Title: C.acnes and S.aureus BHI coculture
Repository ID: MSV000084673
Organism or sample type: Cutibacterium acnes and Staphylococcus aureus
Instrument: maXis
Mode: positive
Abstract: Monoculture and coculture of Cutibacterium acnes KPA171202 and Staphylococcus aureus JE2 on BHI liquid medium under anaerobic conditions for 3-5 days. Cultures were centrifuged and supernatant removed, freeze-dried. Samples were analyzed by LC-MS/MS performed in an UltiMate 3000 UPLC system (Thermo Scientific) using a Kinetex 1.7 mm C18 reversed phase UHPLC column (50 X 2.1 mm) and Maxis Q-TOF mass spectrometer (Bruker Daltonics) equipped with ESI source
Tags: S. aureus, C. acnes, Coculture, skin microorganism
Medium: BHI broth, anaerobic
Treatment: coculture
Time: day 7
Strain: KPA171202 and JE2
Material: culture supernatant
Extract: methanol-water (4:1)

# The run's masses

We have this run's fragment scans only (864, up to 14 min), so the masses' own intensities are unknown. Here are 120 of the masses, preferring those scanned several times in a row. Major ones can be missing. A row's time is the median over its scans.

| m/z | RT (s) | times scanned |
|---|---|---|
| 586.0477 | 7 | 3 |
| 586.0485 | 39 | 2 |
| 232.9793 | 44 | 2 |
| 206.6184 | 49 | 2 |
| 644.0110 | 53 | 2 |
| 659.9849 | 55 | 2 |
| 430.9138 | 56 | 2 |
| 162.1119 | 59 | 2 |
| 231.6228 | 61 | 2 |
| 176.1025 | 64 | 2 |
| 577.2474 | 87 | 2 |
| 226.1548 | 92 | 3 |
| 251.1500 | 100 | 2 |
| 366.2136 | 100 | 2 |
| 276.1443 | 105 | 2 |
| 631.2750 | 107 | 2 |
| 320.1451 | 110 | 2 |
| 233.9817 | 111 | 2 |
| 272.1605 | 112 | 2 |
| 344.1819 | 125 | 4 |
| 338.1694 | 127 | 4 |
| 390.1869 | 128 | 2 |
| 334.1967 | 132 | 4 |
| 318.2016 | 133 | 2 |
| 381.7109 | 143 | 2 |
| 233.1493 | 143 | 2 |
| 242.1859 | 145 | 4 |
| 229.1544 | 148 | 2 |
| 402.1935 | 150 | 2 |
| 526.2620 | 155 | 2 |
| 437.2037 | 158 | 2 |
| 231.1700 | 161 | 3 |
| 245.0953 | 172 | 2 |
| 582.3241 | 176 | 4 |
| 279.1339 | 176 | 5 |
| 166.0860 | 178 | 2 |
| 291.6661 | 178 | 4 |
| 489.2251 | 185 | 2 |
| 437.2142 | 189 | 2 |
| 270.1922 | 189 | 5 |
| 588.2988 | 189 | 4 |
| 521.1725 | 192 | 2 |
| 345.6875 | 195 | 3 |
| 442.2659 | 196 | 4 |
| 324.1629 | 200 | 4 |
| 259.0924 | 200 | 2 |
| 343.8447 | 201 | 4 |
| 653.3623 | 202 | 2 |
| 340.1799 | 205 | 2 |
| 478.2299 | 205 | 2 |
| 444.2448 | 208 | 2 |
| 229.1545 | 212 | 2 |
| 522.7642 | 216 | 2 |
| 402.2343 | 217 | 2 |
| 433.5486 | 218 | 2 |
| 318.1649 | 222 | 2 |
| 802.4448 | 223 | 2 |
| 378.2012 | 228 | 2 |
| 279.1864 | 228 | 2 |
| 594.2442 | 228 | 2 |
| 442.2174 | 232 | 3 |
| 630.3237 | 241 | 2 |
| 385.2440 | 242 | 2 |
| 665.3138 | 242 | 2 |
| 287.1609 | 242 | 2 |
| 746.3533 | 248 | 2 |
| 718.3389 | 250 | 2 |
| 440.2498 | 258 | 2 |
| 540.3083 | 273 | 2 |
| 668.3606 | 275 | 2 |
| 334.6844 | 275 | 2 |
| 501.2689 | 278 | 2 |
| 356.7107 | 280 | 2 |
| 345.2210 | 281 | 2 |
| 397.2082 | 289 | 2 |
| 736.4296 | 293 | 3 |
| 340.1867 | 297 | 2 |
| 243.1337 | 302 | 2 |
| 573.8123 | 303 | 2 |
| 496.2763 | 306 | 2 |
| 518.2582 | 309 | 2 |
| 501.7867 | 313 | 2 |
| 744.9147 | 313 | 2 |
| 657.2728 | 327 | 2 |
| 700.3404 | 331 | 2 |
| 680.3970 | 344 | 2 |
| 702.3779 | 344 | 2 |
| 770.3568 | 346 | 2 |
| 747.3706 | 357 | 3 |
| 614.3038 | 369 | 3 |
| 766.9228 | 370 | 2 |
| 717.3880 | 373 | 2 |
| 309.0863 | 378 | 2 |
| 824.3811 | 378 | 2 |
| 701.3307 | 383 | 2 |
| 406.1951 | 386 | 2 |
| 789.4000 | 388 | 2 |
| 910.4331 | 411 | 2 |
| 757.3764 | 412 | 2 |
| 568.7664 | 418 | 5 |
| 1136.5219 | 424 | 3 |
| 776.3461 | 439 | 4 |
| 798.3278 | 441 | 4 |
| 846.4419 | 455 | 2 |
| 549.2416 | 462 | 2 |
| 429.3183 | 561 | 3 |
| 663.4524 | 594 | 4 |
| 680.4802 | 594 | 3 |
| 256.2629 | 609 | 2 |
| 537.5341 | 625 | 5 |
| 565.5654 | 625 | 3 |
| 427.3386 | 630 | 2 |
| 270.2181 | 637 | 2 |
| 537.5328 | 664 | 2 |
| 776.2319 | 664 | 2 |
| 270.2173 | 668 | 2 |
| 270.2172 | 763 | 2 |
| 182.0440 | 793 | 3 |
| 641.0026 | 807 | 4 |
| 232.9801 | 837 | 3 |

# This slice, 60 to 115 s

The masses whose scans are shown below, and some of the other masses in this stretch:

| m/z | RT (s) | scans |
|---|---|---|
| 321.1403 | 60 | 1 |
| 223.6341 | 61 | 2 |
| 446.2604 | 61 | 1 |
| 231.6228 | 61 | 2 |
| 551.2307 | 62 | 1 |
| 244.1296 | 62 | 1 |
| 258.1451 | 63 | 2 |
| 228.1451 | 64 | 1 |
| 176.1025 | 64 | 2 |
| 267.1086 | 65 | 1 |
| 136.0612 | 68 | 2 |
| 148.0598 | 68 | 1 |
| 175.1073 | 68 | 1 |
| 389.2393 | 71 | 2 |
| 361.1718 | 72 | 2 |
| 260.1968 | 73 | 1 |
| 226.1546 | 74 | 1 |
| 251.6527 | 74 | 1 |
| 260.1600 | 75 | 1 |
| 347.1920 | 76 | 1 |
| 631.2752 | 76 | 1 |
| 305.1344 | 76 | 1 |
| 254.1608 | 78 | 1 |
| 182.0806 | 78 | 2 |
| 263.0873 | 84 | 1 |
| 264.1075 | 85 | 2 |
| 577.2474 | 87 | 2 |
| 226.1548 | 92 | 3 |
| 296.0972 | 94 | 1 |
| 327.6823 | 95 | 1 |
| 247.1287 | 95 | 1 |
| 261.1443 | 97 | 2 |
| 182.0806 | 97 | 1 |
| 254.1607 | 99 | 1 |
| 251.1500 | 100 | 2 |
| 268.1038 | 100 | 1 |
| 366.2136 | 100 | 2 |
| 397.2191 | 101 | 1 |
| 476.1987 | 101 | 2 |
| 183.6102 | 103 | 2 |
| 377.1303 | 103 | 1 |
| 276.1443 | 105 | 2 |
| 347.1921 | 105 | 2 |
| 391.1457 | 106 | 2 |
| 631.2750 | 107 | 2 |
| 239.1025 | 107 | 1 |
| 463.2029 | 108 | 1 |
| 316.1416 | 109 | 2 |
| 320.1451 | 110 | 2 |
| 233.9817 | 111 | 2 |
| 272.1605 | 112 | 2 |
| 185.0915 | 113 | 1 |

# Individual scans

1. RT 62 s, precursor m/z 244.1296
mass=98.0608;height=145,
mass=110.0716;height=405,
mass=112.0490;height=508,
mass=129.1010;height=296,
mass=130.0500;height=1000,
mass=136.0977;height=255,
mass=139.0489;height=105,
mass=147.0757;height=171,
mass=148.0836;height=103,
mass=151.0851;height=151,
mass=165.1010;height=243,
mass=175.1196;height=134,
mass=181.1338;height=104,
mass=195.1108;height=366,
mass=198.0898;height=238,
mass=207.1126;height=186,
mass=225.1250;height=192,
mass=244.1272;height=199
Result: Likely Pro-Gln, NC(=O)CCC(NC(=O)C1CCCN1)C(=O)O or a close isomer (C10H17N3O4, [M+H]+). (p = 0.70). Class: Carboxylic acids and derivatives. A better scan would help confirm this.
Structure candidates for C10H17N3O4 [M+H]+, most likely first:
- Pro-Gln, NC(=O)CCC(NC(=O)C1CCCN1)C(=O)O (37%)
- other (63%)
Peak assignments:
- 110.0716 C5H8N3+
- 112.0490 C4H6N3O+
- 129.1010 C6H13N2O+
- 130.0500 C5H8NO3+
- 139.0489 C6H7N2O2+
- 147.0757 C5H11N2O3+ loss of C5H7NO
- 151.0851 C8H11N2O+ loss of C2H7NO3
- 165.1010 C9H13N2O+ loss of CH5NO3
- 244.1272 C10H18N3O4+ (precursor)

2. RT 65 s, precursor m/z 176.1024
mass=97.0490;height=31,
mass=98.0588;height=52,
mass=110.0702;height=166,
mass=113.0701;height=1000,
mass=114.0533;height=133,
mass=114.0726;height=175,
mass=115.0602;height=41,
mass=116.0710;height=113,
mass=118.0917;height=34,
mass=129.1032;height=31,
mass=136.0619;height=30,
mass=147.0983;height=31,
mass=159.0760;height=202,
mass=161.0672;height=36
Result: Tentative composition C6H14N3O3+. This ion alone may not settle the call. (p = 0.53).
Peak assignments:
- 98.0588 C5H8NO+ loss of CH6N2O2
- 110.0702 C5H8N3+
- 113.0701 C5H9N2O+ loss of CH5NO2
- 116.0710 C5H10NO2+ loss of CH4N2O
- 159.0760 C6H11N2O3+ loss of NH3

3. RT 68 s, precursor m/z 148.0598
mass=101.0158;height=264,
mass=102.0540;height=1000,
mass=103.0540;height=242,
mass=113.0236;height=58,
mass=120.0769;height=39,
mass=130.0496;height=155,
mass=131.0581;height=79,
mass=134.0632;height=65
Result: Tentatively glutamic acid, NC(CCC(=O)O)C(=O)O (C5H9NO4, [M+H]+). (p = 0.56).
Structure candidates for C5H9NO4 [M+H]+, most likely first:
- glutamic acid, NC(CCC(=O)O)C(=O)O (56%)
- threo-beta-Methylaspartic acid, CC(C(=O)O)C(N)C(=O)O (18%)
- 5-Hydroxy-4-oxo-norvaline, NC(CC(=O)CO)C(=O)O (5%)
- other (21%)
Peak assignments:
- 102.0540 C4H8NO2+ loss of CH2O2
- 113.0236 C5H5O3+ loss of H2O + NH3
- 130.0496 C5H8NO3+ loss of H2O

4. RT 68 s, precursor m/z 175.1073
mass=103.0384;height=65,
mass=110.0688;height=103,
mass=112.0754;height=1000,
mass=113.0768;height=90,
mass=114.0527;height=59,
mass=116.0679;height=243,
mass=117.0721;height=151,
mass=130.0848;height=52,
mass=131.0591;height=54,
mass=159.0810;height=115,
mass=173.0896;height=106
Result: Tentative composition C7H15N2O3+. A better scan would help confirm this. (p = 0.86).
Peak assignments:
- 103.0384 C4H7O3+ loss of C3H8N2
- 112.0754 C6H10NO+ loss of CH5NO2
- 130.0848 C6H12NO2+ loss of CH3NO

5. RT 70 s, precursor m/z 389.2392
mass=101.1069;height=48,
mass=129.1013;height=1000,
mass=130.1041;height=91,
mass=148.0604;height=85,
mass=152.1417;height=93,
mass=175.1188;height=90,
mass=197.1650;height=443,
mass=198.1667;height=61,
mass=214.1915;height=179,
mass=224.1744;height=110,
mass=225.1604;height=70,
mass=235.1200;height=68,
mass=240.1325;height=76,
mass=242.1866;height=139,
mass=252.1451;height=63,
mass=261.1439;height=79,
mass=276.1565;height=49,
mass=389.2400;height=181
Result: Likely formula C17H32N4O6 ([M+H]+, ion C17H33N4O6+). (p = 0.98). Class: Polypeptides.
Structure candidates for C17H32N4O6 [M+H]+, most likely first:
- Lys-Leu-Glu, CC(C)CC(NC(=O)C(N)CCCCN)C(=O)NC(CCC(=O)O)C(=O)O (8%)
- Lys-Ile-Glu, CCC(C)C(NC(=O)C(N)CCCCN)C(=O)NC(CCC(=O)O)C(=O)O (6%)
- other (86%)
Peak assignments:
- 101.1069 C5H13N2+
- 129.1013 C6H13N2O+
- 148.0604 C5H10NO4+
- 152.1417 C10H18N+
- 175.1188 C6H15N4O2+
- 224.1744 C12H22N3O+
- 240.1325 C11H18N3O3+
- 261.1439 C11H21N2O5+
- 389.2400 C17H33N4O6+ (precursor)

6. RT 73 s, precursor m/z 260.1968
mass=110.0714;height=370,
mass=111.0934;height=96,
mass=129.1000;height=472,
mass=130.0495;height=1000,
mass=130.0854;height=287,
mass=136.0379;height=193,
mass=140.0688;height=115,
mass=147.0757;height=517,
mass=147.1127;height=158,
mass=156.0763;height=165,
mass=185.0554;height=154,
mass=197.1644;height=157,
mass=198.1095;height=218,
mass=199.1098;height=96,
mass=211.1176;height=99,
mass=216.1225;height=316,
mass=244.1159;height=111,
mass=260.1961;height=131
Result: Tentative composition C12H26N3O3+. A better scan would help confirm this. (p = 0.74).
Peak assignments:
- 110.0714 C5H8N3+
- 130.0495 C5H8NO3+
- 130.0854 C6H12NO2+
- 136.0379 C7H6NO2+
- 147.0757 C5H11N2O3+
- 147.1127 C6H15N2O2+
- 197.1644 C11H21N2O+ loss of CH5NO2
- 260.1961 C12H26N3O3+ (precursor)

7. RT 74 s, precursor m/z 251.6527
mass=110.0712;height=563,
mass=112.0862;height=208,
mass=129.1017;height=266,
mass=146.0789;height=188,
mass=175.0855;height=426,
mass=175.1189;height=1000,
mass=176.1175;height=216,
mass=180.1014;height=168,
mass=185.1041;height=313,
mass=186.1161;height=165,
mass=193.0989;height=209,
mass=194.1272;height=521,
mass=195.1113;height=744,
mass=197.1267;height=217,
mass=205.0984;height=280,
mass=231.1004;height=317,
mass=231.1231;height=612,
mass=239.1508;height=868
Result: No confident formula. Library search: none.

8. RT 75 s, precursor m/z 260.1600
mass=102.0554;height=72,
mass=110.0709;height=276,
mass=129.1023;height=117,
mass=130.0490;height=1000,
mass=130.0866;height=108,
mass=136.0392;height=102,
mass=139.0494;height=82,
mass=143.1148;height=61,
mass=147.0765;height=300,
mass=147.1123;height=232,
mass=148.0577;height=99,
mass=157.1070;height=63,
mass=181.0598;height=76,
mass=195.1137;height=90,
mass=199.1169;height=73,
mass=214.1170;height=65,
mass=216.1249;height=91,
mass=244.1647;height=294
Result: Likely formula C11H21N3O4 ([M+H]+, ion C11H22N3O4+). (p = 0.93). Class: Carboxylic acids and derivatives.
Peak assignments:
- 102.0554 C4H8NO2+
- 110.0709 C5H8N3+
- 129.1023 C6H13N2O+
- 130.0490 C5H8NO3+
- 130.0866 C6H12NO2+
- 136.0392 C7H6NO2+
- 139.0494 C6H7N2O2+
- 147.0765 C5H11N2O3+
- 147.1123 C6H15N2O2+
- 214.1170 C9H16N3O3+ loss of C2H6O

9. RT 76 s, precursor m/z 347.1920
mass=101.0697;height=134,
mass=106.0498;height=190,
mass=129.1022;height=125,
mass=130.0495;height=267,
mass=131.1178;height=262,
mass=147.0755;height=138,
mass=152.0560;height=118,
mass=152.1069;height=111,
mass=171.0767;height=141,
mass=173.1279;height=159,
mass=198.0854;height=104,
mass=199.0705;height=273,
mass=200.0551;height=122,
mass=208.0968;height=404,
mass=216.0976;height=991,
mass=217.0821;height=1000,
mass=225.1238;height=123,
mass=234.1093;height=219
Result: Likely formula C14H26N4O6 ([M+H]+, ion C14H27N4O6+). (p = 0.99). Class: Polypeptides.
Structure candidates for C14H26N4O6 [M+H]+, most likely first:
- Ile-Gln-Ser, CCC(C)C(N)C(=O)NC(CCC(N)=O)C(=O)NC(CO)C(=O)O (9%)
- Leu-Gln-Ser, CC(C)CC(N)C(=O)NC(CCC(N)=O)C(=O)NC(CO)C(=O)O (6%)
- other (85%)
Peak assignments:
- 101.0697 C4H9N2O+
- 106.0498 C3H8NO3+
- 129.1022 C6H13N2O+
- 130.0495 C5H8NO3+
- 131.1178 C6H15N2O+
- 147.0755 C5H11N2O3+
- 152.1069 C9H14NO+
- 173.1279 C8H17N2O2+
- 199.0705 C8H11N2O4+
- 200.0551 C8H10NO5+
- 208.0968 C11H14NO3+
- 216.0976 C8H14N3O4+

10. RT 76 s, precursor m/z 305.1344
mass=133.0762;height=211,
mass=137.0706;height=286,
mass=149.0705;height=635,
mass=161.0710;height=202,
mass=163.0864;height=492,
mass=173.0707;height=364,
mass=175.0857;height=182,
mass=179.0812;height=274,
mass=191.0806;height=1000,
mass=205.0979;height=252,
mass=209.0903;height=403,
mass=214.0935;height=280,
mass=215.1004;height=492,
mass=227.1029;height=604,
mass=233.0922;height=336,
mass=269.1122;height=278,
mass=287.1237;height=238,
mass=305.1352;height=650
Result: Precursor loses H2O to 287.1237, 2 H2O to 269.1122. By mass alone: 137.0706 C7H9N2O+. No confident formula. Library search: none.

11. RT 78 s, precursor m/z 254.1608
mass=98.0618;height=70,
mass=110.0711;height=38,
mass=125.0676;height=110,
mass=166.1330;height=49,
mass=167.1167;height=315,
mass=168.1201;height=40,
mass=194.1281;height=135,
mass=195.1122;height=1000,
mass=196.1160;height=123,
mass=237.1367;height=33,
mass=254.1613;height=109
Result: Tentatively Verpacamide A, NC(N)=NCCCC1NC(=O)C2CCCN2C1=O or a related isomer (C11H19N5O2, [M+H]+). (p = 0.57). Class: Carboxylic acids and derivatives.
Peak assignments:
- 166.1330 C9H16N3+ loss of C2H4N2O2
- 167.1167 C9H15N2O+ loss of C2H5N3O
- 194.1281 C10H16N3O+ loss of CH4N2O
- 195.1122 C10H15N2O2+ loss of CH5N3
- 254.1613 C11H20N5O2+ (precursor)

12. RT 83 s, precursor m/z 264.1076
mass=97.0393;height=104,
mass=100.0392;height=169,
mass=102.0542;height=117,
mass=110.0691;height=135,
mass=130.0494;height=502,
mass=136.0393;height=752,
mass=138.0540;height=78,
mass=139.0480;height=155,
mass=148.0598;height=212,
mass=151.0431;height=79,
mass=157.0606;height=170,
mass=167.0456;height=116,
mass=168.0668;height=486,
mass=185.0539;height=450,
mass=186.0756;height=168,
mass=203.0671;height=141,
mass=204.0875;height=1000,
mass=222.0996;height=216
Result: Ion formula C10H18NO7+; adduct and structure open. A better scan would help confirm this.

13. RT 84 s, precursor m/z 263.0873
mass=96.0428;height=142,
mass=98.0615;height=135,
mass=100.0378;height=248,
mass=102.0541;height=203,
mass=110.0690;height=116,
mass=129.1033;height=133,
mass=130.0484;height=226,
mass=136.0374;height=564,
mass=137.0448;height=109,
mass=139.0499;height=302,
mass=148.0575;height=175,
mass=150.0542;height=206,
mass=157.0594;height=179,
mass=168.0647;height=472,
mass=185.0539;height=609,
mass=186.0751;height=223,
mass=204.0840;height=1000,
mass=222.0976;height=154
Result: By mass alone: 157.0594 C6H9N2O3+, 139.0499 C6H7N2O2+, 102.0541 C4H8NO2+. No confident formula. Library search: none.

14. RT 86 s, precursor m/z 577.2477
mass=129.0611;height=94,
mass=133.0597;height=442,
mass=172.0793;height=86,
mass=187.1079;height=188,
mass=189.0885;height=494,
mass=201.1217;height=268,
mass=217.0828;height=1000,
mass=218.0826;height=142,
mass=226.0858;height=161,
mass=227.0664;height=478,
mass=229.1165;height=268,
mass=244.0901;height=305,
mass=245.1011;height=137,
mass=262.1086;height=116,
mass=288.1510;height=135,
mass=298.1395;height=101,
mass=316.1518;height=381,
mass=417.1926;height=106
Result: Likely formula C22H36N6O12 ([M+H]+, ion C22H37N6O12+). (p = 0.89). Class: Carboxylic acids and derivatives.
Peak assignments:
- 133.0597 C4H9N2O3+
- 189.0885 C10H11N3O+•
- 201.1217 C9H17N2O3+
- 217.0828 C9H9N6O+
- 218.0826 C15H10N2+•
- 226.0858 C14H12NO2+
- 227.0664 C10H7N6O+
- 229.1165 C10H17N2O4+
- 244.0901 C7H12N6O4+•
- 288.1510 C7H22N5O7+
- 417.1926 C12H29N6O10+

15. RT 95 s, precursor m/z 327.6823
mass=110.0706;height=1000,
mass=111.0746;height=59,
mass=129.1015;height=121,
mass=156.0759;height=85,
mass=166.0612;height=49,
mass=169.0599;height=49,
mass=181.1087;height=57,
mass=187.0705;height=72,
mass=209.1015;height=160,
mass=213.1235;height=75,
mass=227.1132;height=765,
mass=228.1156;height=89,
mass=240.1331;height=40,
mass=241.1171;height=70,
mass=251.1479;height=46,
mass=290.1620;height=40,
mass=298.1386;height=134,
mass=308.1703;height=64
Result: By mass alone: 110.0706 C5H8N3+. Possible markers: 110.0706 (histidine immonium). No confident formula. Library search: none.

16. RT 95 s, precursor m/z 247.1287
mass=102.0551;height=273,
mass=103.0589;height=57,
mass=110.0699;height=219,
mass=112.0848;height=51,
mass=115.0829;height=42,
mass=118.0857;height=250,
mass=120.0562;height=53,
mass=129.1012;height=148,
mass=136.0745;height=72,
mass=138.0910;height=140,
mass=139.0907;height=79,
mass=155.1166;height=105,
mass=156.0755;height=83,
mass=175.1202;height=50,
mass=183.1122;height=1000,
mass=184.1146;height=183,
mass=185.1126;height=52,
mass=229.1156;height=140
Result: Tentatively H-glu-val-oh, CC(C)C(NC(=O)C(N)CCC(=O)O)C(=O)O or a related isomer (C10H18N2O5, [M+H]+). (p = 0.60). Class: Carboxylic acids and derivatives.
Peak assignments:
- 102.0551 C4H8NO2+
- 118.0857 C5H12NO2+
- 129.1012 C6H13N2O+
- 136.0745 C8H10NO+
- 138.0910 C8H12NO+
- 155.1166 C8H15N2O+ loss of C2H4O4
- 183.1122 C9H15N2O2+ loss of CH2O2 + H2O

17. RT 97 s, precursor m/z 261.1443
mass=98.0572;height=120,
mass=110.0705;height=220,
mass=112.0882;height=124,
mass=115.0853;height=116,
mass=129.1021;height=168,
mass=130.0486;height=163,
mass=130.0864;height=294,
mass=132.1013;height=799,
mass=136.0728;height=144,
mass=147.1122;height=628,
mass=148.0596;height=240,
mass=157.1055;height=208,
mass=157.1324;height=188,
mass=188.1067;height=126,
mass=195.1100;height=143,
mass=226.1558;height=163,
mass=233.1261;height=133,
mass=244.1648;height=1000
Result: Likely formula C11H20N2O5 ([M+H]+, ion C11H21N2O5+). (p = 0.77).
Peak assignments:
- 115.0853 C5H11N2O+
- 129.1021 C6H13N2O+
- 130.0486 C5H8NO3+
- 130.0864 C6H12NO2+
- 132.1013 C6H14NO2+
- 147.1122 C6H15N2O2+
- 148.0596 C5H10NO4+
- 157.1324 C8H17N2O+

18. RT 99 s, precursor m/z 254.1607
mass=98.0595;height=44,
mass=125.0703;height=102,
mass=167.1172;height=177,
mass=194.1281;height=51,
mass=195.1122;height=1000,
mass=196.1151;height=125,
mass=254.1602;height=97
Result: Tentatively Verpacamide A, NC(N)=NCCCC1NC(=O)C2CCCN2C1=O or a related isomer (C11H19N5O2, [M+H]+). (p = 0.58). Class: Carboxylic acids and derivatives.
Peak assignments:
- 98.0595 C5H8NO+
- 125.0703 C6H9N2O+
- 167.1172 C9H15N2O+ loss of C2H5N3O
- 194.1281 C10H16N3O+ loss of CH4N2O
- 195.1122 C10H15N2O2+ loss of CH5N3
- 254.1602 C11H20N5O2+ (precursor)

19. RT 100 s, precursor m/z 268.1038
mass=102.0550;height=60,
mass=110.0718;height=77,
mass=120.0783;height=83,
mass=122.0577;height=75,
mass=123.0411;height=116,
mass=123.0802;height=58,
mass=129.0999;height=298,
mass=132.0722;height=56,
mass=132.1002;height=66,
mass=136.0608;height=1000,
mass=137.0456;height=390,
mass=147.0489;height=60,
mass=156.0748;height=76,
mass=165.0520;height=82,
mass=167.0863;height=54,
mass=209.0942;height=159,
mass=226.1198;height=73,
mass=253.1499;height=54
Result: Tentative composition C10H14N5O4+. (p = 0.87).
Structure candidates for C10H13N5O4 [M+H]+, most likely first:
- Adenosine, Nc1ncnc2c1ncn2C1OC(CO)C(O)C1O (25%)
- 2-(hydroxymethyl)-5-(2-imino-1H-purin-9-yl)oxolane-3,4-diol, N=c1nc2c(c[nH]1)ncn2C1OC(CO)C(O)C1O (6%)
- 2-(6-aminopurin-9-yl)oxane-3,4,5-triol, Nc1ncnc2c1ncn2C1OCC(O)C(O)C1O (4%)
- other (65%)
Peak assignments:
- 102.0550 C4H8NO2+
- 136.0608 C5H6N5+
- 137.0456 C5H5N4O+

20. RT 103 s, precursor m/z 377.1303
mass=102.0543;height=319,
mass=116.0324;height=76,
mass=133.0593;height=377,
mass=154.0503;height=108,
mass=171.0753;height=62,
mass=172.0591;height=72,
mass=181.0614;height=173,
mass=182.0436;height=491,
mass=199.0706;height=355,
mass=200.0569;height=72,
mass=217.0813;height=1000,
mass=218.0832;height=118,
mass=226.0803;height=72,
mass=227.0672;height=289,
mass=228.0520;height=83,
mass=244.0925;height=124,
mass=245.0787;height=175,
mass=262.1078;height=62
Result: Tentatively Asp-Glu-Asn, NC(=O)CC(NC(=O)C(CCC(=O)O)NC(=O)C(N)CC(=O)O)C(=O)O or a related isomer (C13H20N4O9, [M+H]+). (p = 0.64).
Peak assignments:
- 102.0543 C4H8NO2+
- 133.0593 C4H9N2O3+
- 171.0753 C7H11N2O3+
- 172.0591 C7H10NO4+
- 182.0436 C8H8NO4+
- 199.0706 C8H11N2O4+
- 217.0813 C8H13N2O5+
- 226.0803 C9H12N3O4+
- 227.0672 C12H9N3O2+•
- 244.0925 C9H14N3O5+
- 245.0787 C12H11N3O3+•

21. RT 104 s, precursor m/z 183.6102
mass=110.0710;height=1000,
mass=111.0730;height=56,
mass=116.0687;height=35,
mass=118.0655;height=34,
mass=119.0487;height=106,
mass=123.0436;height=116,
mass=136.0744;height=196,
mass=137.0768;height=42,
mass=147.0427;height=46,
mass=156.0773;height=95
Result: No confident formula. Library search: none.

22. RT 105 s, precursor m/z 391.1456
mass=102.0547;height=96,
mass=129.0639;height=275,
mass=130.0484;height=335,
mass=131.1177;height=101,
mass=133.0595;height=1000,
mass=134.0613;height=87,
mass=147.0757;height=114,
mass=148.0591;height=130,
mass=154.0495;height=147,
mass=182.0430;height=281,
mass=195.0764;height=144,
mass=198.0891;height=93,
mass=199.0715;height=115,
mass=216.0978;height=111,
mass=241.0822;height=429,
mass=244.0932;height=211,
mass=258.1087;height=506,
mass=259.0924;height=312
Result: Tentatively Glu-Glu-Asn, NC(=O)CC(NC(=O)C(CCC(=O)O)NC(=O)C(N)CCC(=O)O)C(=O)O or a related isomer (C14H22N4O9, [M+H]+). (p = 0.51).
Peak assignments:
- 102.0547 C4H8NO2+
- 130.0484 C5H8NO3+
- 131.1177 C6H15N2O+
- 133.0595 C4H9N2O3+
- 147.0757 C5H11N2O3+
- 148.0591 C5H10NO4+
- 154.0495 C7H8NO3+
- 182.0430 C8H8NO4+
- 195.0764 C9H11N2O3+
- 216.0978 C8H14N3O4+
- 244.0932 C11H16O6+•
- 258.1087 C12H18O6+•
- 259.0924 C10H15N2O6+

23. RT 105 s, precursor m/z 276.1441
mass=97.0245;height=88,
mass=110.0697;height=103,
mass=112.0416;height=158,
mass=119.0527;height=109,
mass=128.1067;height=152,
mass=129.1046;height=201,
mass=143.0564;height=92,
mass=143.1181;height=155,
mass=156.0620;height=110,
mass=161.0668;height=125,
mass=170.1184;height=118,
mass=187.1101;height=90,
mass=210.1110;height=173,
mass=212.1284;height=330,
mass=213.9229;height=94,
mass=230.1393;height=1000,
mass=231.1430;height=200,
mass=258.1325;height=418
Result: Tentative composition C12H22NO6+. A better scan would help confirm this.

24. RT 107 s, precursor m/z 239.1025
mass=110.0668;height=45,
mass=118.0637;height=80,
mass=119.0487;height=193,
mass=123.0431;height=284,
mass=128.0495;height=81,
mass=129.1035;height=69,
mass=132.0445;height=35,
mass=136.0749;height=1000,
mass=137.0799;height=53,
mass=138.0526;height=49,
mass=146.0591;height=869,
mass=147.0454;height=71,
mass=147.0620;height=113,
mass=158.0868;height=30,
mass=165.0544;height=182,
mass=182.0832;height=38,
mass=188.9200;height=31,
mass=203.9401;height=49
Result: Likely Gly-Tyr, NCC(=O)NC(Cc1ccc(O)cc1)C(=O)O or a close isomer (C11H14N2O4, [M+H]+). (p = 0.89). Class: Carboxylic acids and derivatives.
Peak assignments:
- 118.0637 C8H8N+
- 119.0487 C8H7O+
- 123.0431 C7H7O2+
- 128.0495 C9H6N+
- 136.0749 C8H10NO+
- 146.0591 C9H8NO+ loss of C2H7NO3
- 165.0544 C9H9O3+ loss of C2H6N2O

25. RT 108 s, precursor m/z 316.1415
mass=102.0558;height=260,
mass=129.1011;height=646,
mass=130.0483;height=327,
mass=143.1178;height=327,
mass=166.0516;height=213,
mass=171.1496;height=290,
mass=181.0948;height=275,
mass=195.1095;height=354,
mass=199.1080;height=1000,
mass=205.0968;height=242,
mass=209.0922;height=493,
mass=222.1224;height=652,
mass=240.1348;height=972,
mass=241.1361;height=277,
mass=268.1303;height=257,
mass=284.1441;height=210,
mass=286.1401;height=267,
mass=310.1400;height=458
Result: By mass alone: 143.1178 C7H15N2O+. Candidate ion formulas, none certain: C13H23N3O4P+ 0.11. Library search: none.

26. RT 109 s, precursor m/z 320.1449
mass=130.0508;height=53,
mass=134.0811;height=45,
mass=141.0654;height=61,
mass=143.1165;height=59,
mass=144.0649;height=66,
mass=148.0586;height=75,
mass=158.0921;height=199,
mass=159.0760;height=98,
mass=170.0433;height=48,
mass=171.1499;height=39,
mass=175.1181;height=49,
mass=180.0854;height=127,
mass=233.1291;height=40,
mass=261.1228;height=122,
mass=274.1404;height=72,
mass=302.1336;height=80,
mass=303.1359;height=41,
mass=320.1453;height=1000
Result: Precursor loses H2O to 302.1336, C6H10O5 to 158.0921. By mass alone: 159.0760 C6H11N2O3+, 144.0649 C6H10NO3+, 141.0654 C6H9N2O2+, 134.0811 C5H12NO3+. No confident formula. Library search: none.

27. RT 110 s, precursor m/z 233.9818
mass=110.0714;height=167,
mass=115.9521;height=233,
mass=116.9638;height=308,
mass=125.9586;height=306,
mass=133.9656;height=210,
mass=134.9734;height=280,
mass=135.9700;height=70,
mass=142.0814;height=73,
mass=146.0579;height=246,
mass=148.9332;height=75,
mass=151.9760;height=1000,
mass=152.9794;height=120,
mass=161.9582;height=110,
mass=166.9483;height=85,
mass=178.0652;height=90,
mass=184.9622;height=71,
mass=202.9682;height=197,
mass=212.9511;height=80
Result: Reads as inorganic or metal-containing ion. (p = 0.65)

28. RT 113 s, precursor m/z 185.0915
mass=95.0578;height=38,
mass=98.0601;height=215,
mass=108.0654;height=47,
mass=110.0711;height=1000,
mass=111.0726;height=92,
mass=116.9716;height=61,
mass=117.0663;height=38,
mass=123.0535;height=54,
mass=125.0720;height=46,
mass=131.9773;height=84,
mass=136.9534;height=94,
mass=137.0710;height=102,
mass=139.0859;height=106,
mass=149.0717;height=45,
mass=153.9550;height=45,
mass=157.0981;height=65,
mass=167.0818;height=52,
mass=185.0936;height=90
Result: Ion formula C8H13N2O3+; adduct and structure open. A better scan would help confirm this. Much of the strong signal is not assigned to this ion.

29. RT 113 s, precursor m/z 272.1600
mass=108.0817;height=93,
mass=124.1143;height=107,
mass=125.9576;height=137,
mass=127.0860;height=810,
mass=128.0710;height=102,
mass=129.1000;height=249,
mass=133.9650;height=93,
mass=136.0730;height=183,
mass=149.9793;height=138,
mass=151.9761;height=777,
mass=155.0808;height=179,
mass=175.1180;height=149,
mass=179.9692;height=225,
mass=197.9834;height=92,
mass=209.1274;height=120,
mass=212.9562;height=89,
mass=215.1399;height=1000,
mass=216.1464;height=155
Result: Tentative composition C12H22N3O4+. A better scan would help confirm this.

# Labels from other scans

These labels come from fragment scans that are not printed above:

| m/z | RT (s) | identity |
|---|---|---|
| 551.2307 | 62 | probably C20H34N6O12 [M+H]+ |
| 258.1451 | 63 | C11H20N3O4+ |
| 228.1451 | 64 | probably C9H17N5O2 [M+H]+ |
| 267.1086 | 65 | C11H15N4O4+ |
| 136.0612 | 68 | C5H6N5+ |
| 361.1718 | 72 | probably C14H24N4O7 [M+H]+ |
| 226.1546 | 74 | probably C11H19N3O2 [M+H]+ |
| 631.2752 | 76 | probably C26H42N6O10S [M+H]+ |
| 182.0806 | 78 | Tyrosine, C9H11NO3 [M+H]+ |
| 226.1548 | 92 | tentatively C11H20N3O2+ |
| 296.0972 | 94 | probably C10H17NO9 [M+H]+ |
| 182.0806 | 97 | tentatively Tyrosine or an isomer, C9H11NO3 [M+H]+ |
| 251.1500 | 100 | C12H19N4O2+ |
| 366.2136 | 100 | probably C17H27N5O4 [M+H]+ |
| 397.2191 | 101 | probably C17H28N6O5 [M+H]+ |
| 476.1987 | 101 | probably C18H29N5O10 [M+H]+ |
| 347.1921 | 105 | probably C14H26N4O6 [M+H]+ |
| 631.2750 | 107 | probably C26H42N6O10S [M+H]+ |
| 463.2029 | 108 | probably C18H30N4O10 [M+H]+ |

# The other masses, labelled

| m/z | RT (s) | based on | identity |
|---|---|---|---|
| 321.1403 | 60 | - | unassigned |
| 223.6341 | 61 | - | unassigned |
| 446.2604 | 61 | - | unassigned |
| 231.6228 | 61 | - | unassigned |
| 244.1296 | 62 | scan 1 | likely Pro-Gln or an isomer, C10H17N3O4 [M+H]+ |
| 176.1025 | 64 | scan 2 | tentatively C6H14N3O3+ |
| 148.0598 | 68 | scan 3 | tentatively glutamic acid, C5H9NO4 [M+H]+ |
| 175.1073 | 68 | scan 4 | tentatively C7H15N2O3+ |
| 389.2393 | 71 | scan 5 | probably C17H32N4O6 [M+H]+ |
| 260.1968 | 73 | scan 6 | tentatively C12H26N3O3+ |
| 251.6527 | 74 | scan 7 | unassigned |
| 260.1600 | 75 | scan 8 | probably C11H21N3O4 [M+H]+ |
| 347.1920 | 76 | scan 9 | probably C14H26N4O6 [M+H]+ |
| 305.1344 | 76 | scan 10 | unassigned |
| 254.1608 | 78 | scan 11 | tentatively Verpacamide A or an isomer, C11H19N5O2 [M+H]+ |
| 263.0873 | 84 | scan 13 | unassigned |
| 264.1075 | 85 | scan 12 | probably C10H18NO7+ |
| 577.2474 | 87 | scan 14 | probably C22H36N6O12 [M+H]+ |
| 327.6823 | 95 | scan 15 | unassigned |
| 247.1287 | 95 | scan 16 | tentatively H-glu-val-oh or an isomer, C10H18N2O5 [M+H]+ |
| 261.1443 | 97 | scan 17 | probably C11H20N2O5 [M+H]+ |
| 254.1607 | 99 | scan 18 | tentatively Verpacamide A or an isomer, C11H19N5O2 [M+H]+ |
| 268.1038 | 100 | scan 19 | tentatively C10H14N5O4+ |
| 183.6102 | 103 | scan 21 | unassigned |
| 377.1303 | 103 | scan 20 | tentatively Asp-Glu-Asn or an isomer, C13H20N4O9 [M+H]+ |
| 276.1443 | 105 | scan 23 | tentatively C12H22NO6+ |
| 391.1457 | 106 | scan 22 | tentatively Glu-Glu-Asn or an isomer, C14H22N4O9 [M+H]+ |
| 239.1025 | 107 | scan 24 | likely Gly-Tyr or an isomer, C11H14N2O4 [M+H]+ |
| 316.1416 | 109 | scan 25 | unassigned |
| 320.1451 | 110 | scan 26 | unassigned |
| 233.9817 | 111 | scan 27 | probably an inorganic or metal-containing ion |
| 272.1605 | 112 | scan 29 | tentatively C12H22N3O4+ |
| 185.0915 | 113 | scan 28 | probably C8H13N2O3+ (the spectrum may be mixed) |